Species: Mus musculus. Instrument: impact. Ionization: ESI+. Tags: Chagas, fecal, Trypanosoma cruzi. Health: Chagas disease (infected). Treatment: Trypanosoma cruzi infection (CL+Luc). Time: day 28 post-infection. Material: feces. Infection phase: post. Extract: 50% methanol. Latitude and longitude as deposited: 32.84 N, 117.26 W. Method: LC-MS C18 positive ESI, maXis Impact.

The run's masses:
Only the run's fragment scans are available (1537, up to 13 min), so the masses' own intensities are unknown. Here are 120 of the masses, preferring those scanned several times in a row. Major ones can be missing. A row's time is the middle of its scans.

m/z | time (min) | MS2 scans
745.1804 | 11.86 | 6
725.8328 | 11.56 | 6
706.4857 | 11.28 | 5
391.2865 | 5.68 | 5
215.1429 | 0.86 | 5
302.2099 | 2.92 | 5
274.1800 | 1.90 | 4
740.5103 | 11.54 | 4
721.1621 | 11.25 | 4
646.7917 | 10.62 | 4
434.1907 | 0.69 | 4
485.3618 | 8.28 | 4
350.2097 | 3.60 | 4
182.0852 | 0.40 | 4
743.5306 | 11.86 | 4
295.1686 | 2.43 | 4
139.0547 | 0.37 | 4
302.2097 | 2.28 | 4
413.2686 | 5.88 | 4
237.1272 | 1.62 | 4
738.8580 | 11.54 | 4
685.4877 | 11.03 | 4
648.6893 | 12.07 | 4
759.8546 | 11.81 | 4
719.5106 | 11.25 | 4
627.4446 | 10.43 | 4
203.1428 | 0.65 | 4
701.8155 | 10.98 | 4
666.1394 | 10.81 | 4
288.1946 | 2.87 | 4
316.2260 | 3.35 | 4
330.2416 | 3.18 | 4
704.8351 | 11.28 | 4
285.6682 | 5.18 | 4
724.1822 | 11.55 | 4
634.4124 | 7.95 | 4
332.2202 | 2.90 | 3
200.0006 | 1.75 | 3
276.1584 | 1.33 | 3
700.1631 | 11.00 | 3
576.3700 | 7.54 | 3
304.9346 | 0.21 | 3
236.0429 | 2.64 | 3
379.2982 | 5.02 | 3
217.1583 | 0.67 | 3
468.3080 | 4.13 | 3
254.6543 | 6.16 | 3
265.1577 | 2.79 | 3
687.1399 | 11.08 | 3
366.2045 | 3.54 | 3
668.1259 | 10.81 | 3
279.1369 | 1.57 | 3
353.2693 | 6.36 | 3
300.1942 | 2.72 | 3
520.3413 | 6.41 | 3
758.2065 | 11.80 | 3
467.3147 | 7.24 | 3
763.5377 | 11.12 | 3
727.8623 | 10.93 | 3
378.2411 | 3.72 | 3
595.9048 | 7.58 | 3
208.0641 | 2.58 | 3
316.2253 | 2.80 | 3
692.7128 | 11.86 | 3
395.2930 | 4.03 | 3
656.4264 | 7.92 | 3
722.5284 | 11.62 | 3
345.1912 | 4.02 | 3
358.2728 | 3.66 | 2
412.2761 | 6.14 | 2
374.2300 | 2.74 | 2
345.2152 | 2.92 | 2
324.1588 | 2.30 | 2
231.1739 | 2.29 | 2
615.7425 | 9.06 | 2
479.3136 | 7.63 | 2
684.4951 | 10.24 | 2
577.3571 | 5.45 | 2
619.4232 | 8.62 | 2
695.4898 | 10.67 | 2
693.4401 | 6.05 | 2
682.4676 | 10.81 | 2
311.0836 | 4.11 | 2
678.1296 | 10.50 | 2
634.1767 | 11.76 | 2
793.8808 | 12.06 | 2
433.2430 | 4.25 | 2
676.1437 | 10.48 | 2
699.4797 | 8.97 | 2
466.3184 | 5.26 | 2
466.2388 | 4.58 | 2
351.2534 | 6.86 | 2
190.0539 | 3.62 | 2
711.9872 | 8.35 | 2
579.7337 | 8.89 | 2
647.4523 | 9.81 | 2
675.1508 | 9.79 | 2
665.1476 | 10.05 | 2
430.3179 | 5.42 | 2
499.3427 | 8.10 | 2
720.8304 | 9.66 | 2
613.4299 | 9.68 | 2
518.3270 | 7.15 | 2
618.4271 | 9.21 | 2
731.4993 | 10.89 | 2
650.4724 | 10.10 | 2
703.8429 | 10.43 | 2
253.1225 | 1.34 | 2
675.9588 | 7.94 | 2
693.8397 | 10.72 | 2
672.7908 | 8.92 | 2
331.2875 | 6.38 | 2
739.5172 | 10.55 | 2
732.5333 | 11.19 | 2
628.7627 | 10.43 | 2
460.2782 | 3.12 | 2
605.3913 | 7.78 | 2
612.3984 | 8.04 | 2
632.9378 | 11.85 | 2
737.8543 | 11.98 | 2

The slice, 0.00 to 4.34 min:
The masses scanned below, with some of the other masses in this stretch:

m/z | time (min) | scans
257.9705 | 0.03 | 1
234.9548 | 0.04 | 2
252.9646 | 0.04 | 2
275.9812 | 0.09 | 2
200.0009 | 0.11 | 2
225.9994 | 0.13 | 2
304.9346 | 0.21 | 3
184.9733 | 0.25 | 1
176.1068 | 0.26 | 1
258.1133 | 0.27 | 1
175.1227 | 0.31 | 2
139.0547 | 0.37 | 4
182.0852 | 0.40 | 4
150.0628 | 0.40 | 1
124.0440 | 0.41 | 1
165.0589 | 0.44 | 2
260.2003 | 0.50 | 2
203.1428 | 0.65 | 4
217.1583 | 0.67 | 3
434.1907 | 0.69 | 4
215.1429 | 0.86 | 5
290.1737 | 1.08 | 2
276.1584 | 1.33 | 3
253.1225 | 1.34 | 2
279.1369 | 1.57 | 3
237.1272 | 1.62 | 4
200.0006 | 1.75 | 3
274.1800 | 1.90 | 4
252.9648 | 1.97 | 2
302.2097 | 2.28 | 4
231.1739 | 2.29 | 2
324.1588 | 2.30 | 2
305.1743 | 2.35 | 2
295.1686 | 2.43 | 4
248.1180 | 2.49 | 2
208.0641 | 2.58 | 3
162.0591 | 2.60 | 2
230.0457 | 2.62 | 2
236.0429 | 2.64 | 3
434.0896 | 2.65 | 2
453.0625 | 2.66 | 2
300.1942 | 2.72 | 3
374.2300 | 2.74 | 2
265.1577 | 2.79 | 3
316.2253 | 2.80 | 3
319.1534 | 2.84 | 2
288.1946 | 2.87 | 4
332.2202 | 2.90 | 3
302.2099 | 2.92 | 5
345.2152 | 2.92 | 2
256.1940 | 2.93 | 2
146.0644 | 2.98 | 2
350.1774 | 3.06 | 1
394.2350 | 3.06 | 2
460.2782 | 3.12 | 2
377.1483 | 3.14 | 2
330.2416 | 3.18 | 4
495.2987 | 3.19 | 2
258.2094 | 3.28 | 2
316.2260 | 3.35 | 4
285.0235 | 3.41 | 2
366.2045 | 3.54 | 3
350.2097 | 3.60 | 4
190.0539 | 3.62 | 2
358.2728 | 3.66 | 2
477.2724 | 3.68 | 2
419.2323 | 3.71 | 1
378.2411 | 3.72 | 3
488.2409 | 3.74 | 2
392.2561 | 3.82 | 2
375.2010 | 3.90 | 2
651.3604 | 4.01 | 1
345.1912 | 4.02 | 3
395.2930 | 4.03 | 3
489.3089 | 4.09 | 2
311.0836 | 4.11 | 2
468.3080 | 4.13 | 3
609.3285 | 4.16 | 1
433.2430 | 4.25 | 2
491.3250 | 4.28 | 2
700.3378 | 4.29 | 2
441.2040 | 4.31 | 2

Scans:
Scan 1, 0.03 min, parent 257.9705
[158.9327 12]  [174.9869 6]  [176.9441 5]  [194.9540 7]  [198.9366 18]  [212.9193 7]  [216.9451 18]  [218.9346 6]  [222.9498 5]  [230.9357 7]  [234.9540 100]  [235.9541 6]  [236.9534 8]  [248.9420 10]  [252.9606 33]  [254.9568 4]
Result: Likely inorganic or metal-containing ion. Confidence 0.80.

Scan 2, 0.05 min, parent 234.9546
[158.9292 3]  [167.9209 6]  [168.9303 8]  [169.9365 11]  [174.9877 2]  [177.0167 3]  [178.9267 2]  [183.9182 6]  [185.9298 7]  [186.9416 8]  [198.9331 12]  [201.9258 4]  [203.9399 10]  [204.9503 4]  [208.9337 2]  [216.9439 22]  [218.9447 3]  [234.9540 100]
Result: Likely inorganic or metal-containing ion. Confidence 0.80.

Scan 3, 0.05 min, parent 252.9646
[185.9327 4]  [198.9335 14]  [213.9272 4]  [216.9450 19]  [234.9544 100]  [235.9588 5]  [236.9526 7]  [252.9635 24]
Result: Likely inorganic or metal-containing ion. Confidence 0.80.

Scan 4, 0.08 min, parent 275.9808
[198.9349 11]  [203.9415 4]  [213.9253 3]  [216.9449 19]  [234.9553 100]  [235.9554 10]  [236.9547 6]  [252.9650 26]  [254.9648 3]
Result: Likely inorganic or metal-containing ion. Confidence 0.80.

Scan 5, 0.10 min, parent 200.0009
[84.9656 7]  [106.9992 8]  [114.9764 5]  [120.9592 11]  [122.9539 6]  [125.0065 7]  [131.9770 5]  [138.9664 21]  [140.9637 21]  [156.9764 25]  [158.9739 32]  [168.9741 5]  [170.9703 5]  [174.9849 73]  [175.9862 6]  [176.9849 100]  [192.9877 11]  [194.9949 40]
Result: Likely inorganic or metal-containing ion. Confidence 0.80.

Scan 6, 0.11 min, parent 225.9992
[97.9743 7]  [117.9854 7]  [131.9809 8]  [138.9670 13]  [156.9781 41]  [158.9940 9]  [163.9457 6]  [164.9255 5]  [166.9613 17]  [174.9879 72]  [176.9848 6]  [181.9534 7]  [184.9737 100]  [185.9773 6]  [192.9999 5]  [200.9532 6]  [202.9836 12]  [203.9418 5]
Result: Likely inorganic or metal-containing ion. Confidence 0.80.

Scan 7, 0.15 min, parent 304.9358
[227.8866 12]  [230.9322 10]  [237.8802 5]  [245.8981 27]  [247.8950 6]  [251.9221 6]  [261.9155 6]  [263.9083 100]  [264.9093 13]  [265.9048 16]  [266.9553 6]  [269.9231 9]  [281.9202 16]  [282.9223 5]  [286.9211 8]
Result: Likely inorganic or metal-containing ion. Confidence 0.80.

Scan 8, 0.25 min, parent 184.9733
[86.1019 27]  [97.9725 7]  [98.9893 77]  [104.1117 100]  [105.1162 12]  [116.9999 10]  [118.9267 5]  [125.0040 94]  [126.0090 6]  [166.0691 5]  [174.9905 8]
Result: Likely inorganic or metal-containing ion. A better scan would help confirm this. Confidence 0.75.

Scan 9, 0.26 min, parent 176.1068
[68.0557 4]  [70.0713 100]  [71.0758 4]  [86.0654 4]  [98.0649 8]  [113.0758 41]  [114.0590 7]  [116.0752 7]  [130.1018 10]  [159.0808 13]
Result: Losses from the precursor: NH3 to 159.0808, CH2O2 to 130.1018.

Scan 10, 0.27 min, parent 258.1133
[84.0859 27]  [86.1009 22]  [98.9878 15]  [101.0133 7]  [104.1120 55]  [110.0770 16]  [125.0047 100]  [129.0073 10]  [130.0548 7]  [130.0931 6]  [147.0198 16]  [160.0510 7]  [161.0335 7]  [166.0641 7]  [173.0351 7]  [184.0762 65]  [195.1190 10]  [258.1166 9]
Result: Ion formula C8H21NO6P+; adduct and structure open. Confidence 0.97. Likely class: Glycerophospholipids. A better scan would help confirm this.
Peak formulas, by exact mass: 184.0762 C5H15NO4P+ loss of C3H6O2; 166.0641 C5H13NO3P+ loss of C3H8O3; 147.0198 C5H8O3P+

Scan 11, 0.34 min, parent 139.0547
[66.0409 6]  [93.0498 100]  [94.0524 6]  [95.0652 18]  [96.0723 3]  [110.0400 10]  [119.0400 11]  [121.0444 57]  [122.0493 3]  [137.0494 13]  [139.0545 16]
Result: Losses from the precursor: H2O to 121.0444, CO2 to 95.0652, CH2O2 to 93.0498. Ranked ion formulas (unconfirmed): C3H11N2O2S+ 0.58. The first would be C3H10N2O2S as [M+H]+. If C3H11N2O2S+: peaks explained: 121.0444 C3H9N2OS+, 93.0498 C2H9N2S+.

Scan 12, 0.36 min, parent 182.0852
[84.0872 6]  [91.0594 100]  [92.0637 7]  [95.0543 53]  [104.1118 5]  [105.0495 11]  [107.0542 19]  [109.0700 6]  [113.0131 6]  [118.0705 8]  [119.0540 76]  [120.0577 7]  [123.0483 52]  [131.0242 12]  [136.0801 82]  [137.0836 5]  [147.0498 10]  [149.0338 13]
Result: Losses from the precursor: CH2O2 to 136.0801, C2H5NO2 to 107.0542. Ranked ion formulas (unconfirmed): C6H16NO3S+ 0.81. The first would be C6H15NO3S as [M+H]+. If C6H16NO3S+: fragment formulas: 147.0498 C6H11O2S+, 136.0801 C5H14NOS+, 123.0483 C4H11O2S+, 119.0540 C5H11OS+, 118.0705 C5H12NS+, 107.0542 C4H11OS+, 91.0594 C4H11S+.

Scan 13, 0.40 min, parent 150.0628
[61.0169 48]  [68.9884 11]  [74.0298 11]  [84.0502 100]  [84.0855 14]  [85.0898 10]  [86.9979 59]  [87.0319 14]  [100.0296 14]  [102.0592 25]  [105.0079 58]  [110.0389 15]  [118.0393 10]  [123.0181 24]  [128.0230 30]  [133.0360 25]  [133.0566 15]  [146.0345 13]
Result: Losses from the precursor: NH3 to 133.0360, CH4S to 102.0592.

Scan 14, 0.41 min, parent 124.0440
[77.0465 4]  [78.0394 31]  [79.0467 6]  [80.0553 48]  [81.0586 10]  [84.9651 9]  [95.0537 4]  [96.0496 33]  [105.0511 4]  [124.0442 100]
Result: Losses from the precursor: CO to 96.0496, CH2O2 to 78.0394.

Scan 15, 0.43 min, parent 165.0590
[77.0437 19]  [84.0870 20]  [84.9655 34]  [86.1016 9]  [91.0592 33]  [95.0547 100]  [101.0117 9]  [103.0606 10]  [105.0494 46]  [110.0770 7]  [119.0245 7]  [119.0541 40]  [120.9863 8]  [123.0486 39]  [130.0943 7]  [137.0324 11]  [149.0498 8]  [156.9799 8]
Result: Likely inorganic or metal-containing ion. A better scan would help confirm this. Confidence 0.68.

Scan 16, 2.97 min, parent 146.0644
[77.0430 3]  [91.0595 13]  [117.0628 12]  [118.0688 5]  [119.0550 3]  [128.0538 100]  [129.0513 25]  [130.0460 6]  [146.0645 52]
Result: Tentative composition C6H12NOS+. A better scan would help confirm this. Confidence 0.85.
Peak formulas, by exact mass: 146.0645 C6H12NOS+ precursor; 128.0538 C6H10NS+ loss of H2O; 91.0595 C4H11S+ loss of C2HNO

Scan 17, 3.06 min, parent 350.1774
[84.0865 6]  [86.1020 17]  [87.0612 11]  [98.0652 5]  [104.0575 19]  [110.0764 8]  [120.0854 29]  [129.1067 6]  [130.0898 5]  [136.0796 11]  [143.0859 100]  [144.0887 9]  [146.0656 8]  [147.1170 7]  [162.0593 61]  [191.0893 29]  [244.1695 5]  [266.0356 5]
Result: [M+H]+ of C14H27N3O5S; a weak lead is Ser-Met-Leu, CSCCC(NC(=O)C(N)CO)C(=O)NC(CC(C)C)C(=O)O or something close to it. Confidence 0.50. Likely class: Carboxylic acids and derivatives.
Ranked candidates for C14H27N3O5S [M+H]+: Ser-Met-Leu, CSCCC(NC(=O)C(N)CO)C(=O)NC(CC(C)C)C(=O)O (10%); Ser-Met-Ile, CCC(C)C(NC(=O)C(CCSC)NC(=O)C(N)CO)C(=O)O (5%); not listed (85%)
Peak formulas, by exact mass: 244.1695 C11H22N3O3+ loss of C3H6O2S; 191.0893 C12H15S+; 162.0593 C6H12NO2S+ loss of C8H16N2O3; 147.1170 C11H15+; 146.0656 C6H12NOS+; 143.0859 C11H11+; 136.0796 C5H14NOS+; 120.0854 C5H14NS+

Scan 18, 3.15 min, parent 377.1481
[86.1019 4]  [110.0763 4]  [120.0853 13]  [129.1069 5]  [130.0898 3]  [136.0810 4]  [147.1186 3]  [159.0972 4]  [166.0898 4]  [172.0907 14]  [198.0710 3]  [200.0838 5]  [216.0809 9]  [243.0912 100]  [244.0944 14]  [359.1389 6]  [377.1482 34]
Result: [M+H]+ of C17H20N4O6. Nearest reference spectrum Riboflavin, Cc1cc2nc3c(=O)[nH]c(=O)nc-3n(CC(O)C(O)C(O)CO)c2cc1C; the fit is partial, so an isomer is as likely. Belongs to Organoheterocyclic compounds > Pteridines and derivatives.
Peak formulas, by exact mass: 377.1482 C17H21N4O6+ precursor; 359.1389 C17H19N4O5+ loss of H2O; 243.0912 C12H11N4O2+ loss of C5H10O4; 200.0838 C11H10N3O+ loss of C6H11NO5; 198.0710 C4H12N3O6+ loss of C13H9N

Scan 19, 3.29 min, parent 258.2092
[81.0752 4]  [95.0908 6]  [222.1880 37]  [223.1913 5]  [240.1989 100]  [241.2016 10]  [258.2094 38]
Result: C14H28NO3+; most likely C14H27NO3 as [M+H]+. No structure assigned. Confidence 0.94.
Ranked candidates for C14H27NO3 [M+H]+: CC1NC(CCCCCCCC(=O)O)CCC1O (13%); not listed (87%)
Peak formulas, by exact mass: 258.2094 C14H28NO3+ precursor; 240.1989 C14H26NO2+ loss of H2O; 222.1880 C14H24NO+ loss of 2 H2O

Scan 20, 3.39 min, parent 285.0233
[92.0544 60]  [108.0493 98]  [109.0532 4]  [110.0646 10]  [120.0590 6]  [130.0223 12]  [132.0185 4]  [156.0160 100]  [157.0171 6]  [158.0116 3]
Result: Sulfachloropyridazine, C10H9ClN4O2S, [M+H]+, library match (level 2). SMILES Nc1ccc(S(=O)(=O)Nc2ccc(Cl)nn2)cc1 The spectrum does not separate it from Sulfaclozine (Nc1ccc(S(=O)(=O)Nc2cncc(Cl)n2)cc1). Belongs to Benzenoids > Benzene and substituted derivatives.

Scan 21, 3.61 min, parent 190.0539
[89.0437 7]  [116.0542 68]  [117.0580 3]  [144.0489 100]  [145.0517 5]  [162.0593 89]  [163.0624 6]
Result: C7H12NO3S+; most likely C7H11NO3S as [M+H]+. No structure assigned. Confidence 0.94. Likely class: Carboxylic acids and derivatives.
Ranked candidates for C7H11NO3S [M+H]+: CC(NC1CCSC1=O)C(=O)O (10%); CC1(C)SCC(C(=O)O)N1C=O (10%); 3-[formyl(methyl)amino]thiolane-3-carboxylic acid, CN(C=O)C1(C(=O)O)CCSC1 (5%); 3-formyl-5,5-dimethyl-1,3-thiazolidine-4-carboxylic acid, CC1(C)SCN(C=O)C1C(=O)O (4%); 6,6-dimethyl-5-oxothiomorpholine-3-carboxylic acid, CC1(C)SCC(C(=O)O)NC1=O (4%); not listed (67%)
Peak formulas, by exact mass: 162.0593 C6H12NO2S+ loss of CO; 144.0489 C6H10NOS+ loss of CH2O2; 116.0542 C5H10NS+ loss of C2H2O3; 89.0437 C4H9S+ loss of C3H3NO3

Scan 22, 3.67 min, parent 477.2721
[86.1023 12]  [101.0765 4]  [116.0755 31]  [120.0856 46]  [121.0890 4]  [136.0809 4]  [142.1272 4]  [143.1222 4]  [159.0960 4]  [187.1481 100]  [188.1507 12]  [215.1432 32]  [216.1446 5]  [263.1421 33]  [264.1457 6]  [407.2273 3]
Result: C24H37N4O6+; most likely C24H36N4O6 as [M+H]+. No structure assigned. Confidence 0.98. Likely class: Polypeptides.
Ranked candidates for C24H36N4O6 [M+H]+: CCC(C)C(NC(=O)C(N)C(C)O)C(=O)NC(Cc1ccccc1)C(=O)N1CCCC1C(=O)O (in silico) (13%); CC(C)CC(NC(=O)C(N)C(C)O)C(=O)NC(Cc1ccccc1)C(=O)N1CCCC1C(=O)O (in silico) (8%); not listed (79%)
Peak formulas, by exact mass: 263.1421 C14H19N2O3+; 215.1432 C15H19O+; 187.1481 C14H19+

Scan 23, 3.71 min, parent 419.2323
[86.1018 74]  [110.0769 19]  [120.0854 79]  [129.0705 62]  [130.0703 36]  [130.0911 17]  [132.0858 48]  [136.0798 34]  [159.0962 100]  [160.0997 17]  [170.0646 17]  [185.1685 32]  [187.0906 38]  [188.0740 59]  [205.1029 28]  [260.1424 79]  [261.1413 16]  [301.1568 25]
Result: Tentative composition C21H31N4O5+.

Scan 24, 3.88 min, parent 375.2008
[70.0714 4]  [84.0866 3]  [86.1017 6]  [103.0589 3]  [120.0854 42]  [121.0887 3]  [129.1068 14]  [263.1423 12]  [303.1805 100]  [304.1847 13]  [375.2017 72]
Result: C16H32NaO8+; most likely C16H32O8 as [M+Na]+. No structure assigned. Confidence 0.94.
Ranked candidates for C16H32O8 [M+Na]+: CCCOCCOCCOCCOCCOCCOCCC(=O)O (10%); CC(C)OCCOCCOCCOCCOCCOCCC(=O)O (8%); not listed (82%)

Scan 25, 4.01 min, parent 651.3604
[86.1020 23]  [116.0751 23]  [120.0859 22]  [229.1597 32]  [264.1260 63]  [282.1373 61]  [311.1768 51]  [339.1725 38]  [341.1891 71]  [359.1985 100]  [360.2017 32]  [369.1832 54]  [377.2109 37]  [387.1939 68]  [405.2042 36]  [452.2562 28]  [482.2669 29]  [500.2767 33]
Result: C32H51N4O10+; most likely C32H50N4O10 as [M+H]+. No structure assigned. Confidence 0.93. Likely class: Carboxylic acids and derivatives.
Ranked candidates for C32H50N4O10 [M+H]+: CC(C)CC(NC(=O)C(Cc1ccccc1)NCC(=O)C(O)C(O)C(O)CO)C(=O)NC(CC(C)C)C(=O)N1CCCC1C(=O)O (in silico) (18%); not listed (82%)
Peak formulas, by exact mass: 500.2767 C27H38N3O6+ loss of C5H13NO4; 377.2109 C20H29N2O5+; 282.1373 C14H20NO5+; 264.1260 C14H18NO4+; 229.1597 C16H21O+

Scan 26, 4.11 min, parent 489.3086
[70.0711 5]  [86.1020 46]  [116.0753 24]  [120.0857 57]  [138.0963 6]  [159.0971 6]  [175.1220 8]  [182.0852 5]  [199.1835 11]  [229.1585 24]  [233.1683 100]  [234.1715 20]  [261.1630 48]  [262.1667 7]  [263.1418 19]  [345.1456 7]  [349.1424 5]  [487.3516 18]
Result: C26H41N4O5+; most likely C26H40N4O5 as [M+H]+. No structure assigned. Confidence 0.96. Likely class: Polypeptides.
Peak formulas, by exact mass: 345.1456 C18H21N2O5+ loss of C8H20N2; 233.1683 C14H21N2O+; 199.1835 C11H23N2O+

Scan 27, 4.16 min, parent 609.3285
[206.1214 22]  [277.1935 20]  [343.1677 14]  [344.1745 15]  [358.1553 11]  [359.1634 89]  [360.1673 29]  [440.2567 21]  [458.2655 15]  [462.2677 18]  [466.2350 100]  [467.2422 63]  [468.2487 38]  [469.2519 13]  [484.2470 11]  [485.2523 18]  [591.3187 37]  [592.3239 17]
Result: C33H45N4O7+; most likely C33H44N4O7 as [M+H]+. No structure assigned. Confidence 0.96. Likely class: Tetrapyrroles and derivatives.
Peak formulas, by exact mass: 591.3187 C33H43N4O6+ loss of H2O; 485.2523 C28H37O7+ loss of C5H8N4; 468.2487 C26H34N3O5+ loss of C7H11NO2; 467.2422 C28H35O6+ loss of C5H10N4O; 358.1553 C22H20N3O2+; 277.1935 C16H25N2O2+

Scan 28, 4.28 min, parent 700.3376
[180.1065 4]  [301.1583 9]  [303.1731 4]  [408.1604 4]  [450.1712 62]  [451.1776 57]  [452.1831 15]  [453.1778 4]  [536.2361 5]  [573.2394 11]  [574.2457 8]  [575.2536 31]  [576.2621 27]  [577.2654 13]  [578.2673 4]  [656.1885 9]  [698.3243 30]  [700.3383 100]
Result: Ranked ion formulas (unconfirmed): C37H50NO12+ 0.13.

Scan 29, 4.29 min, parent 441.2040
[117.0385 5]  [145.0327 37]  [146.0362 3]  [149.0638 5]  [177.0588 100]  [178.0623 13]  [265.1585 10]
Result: C24H28N2O6, seen as [M+H]+. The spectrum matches Diferuloyl putrescine, COc1cc(C=CC(=O)NCCCCNC(=O)C=Cc2ccc(O)c(OC)c2)ccc1O (MSI level 2).

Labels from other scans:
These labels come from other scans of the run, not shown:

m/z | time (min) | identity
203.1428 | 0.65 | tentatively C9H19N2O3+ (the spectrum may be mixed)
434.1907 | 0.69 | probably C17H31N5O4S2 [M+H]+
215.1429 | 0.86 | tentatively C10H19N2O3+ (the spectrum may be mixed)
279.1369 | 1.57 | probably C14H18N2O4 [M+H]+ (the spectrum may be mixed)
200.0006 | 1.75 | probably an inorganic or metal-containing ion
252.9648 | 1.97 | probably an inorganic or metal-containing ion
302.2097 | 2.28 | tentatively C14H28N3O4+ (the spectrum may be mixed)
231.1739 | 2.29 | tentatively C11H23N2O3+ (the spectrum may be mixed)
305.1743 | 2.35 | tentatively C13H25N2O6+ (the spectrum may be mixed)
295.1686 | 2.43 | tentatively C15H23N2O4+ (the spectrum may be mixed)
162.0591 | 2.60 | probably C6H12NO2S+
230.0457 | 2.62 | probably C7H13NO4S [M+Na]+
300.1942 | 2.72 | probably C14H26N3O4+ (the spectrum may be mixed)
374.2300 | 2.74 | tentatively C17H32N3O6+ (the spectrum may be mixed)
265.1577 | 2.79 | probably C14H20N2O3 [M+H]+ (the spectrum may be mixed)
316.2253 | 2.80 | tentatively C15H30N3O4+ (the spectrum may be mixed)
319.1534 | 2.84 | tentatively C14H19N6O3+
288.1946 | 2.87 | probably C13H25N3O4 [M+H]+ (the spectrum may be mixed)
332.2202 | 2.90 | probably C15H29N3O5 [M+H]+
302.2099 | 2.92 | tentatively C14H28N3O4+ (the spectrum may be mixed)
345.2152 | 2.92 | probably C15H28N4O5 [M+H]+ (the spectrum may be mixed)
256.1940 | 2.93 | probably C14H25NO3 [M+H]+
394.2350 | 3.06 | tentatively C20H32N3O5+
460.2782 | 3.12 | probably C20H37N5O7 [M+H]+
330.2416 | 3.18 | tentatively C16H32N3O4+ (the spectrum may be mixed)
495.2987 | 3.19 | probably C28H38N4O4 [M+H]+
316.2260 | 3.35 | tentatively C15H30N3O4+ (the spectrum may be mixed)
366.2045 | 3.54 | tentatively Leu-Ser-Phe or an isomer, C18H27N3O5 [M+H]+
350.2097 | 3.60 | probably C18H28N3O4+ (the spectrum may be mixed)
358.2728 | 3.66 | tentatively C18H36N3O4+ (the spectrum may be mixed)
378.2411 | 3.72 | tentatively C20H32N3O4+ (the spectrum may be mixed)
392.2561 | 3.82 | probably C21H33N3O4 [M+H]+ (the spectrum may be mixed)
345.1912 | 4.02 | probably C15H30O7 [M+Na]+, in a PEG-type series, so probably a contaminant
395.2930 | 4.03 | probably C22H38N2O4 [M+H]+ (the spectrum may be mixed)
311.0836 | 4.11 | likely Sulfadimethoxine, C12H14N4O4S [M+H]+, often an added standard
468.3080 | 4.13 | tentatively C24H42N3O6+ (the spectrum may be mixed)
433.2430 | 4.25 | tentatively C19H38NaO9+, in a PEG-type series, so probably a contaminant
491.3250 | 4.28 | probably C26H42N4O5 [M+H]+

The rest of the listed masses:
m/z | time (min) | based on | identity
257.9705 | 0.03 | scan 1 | probably an inorganic or metal-containing ion
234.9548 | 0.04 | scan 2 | probably an inorganic or metal-containing ion
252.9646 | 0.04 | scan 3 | probably an inorganic or metal-containing ion
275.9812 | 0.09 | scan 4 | probably an inorganic or metal-containing ion
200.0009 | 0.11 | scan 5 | probably an inorganic or metal-containing ion
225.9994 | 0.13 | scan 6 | probably an inorganic or metal-containing ion
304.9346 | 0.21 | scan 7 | probably an inorganic or metal-containing ion
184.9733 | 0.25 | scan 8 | probably an inorganic or metal-containing ion
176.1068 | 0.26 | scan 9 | unassigned
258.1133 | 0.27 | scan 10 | probably C8H21NO6P+
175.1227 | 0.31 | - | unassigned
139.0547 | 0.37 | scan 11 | unassigned
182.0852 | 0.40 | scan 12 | unassigned
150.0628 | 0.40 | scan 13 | unassigned
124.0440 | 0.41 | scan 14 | unassigned
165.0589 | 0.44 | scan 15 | probably an inorganic or metal-containing ion
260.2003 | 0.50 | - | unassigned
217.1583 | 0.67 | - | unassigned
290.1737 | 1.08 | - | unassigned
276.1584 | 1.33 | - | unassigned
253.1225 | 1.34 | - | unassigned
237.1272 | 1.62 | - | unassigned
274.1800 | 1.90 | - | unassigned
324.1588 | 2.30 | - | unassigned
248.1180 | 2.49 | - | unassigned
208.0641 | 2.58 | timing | probably [M+H]+ of the molecule that gives 230.0457 (C7H13NO4S)
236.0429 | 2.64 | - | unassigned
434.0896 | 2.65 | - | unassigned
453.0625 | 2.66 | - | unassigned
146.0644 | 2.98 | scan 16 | tentatively C6H12NOS+
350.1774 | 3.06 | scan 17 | tentatively Ser-Met-Leu or an isomer, C14H27N3O5S [M+H]+
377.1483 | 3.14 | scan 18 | tentatively Riboflavin or an isomer, C17H20N4O6 [M+H]+
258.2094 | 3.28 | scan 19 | probably C14H27NO3 [M+H]+
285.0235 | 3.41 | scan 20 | putatively Sulfachloropyridazine or an isomer, C10H9ClN4O2S [M+H]+, often an added standard
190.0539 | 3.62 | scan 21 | probably C7H11NO3S [M+H]+
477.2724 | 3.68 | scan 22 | probably C24H36N4O6 [M+H]+
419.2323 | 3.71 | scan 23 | tentatively C21H31N4O5+
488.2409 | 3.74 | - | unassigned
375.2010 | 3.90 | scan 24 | probably C16H32O8 [M+Na]+
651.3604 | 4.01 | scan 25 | probably C32H50N4O10 [M+H]+
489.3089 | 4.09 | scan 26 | probably C26H40N4O5 [M+H]+
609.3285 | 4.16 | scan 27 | probably C33H44N4O7 [M+H]+
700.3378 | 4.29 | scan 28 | unassigned
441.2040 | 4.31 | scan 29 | putatively Diferuloyl putrescine, C24H28N2O6 [M+H]+

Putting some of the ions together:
- At 2.62 min, 2 masses probably come from one molecule, C7H13NO4S: 230.0457 [M+Na]+ and 208.0641 [M+H]+.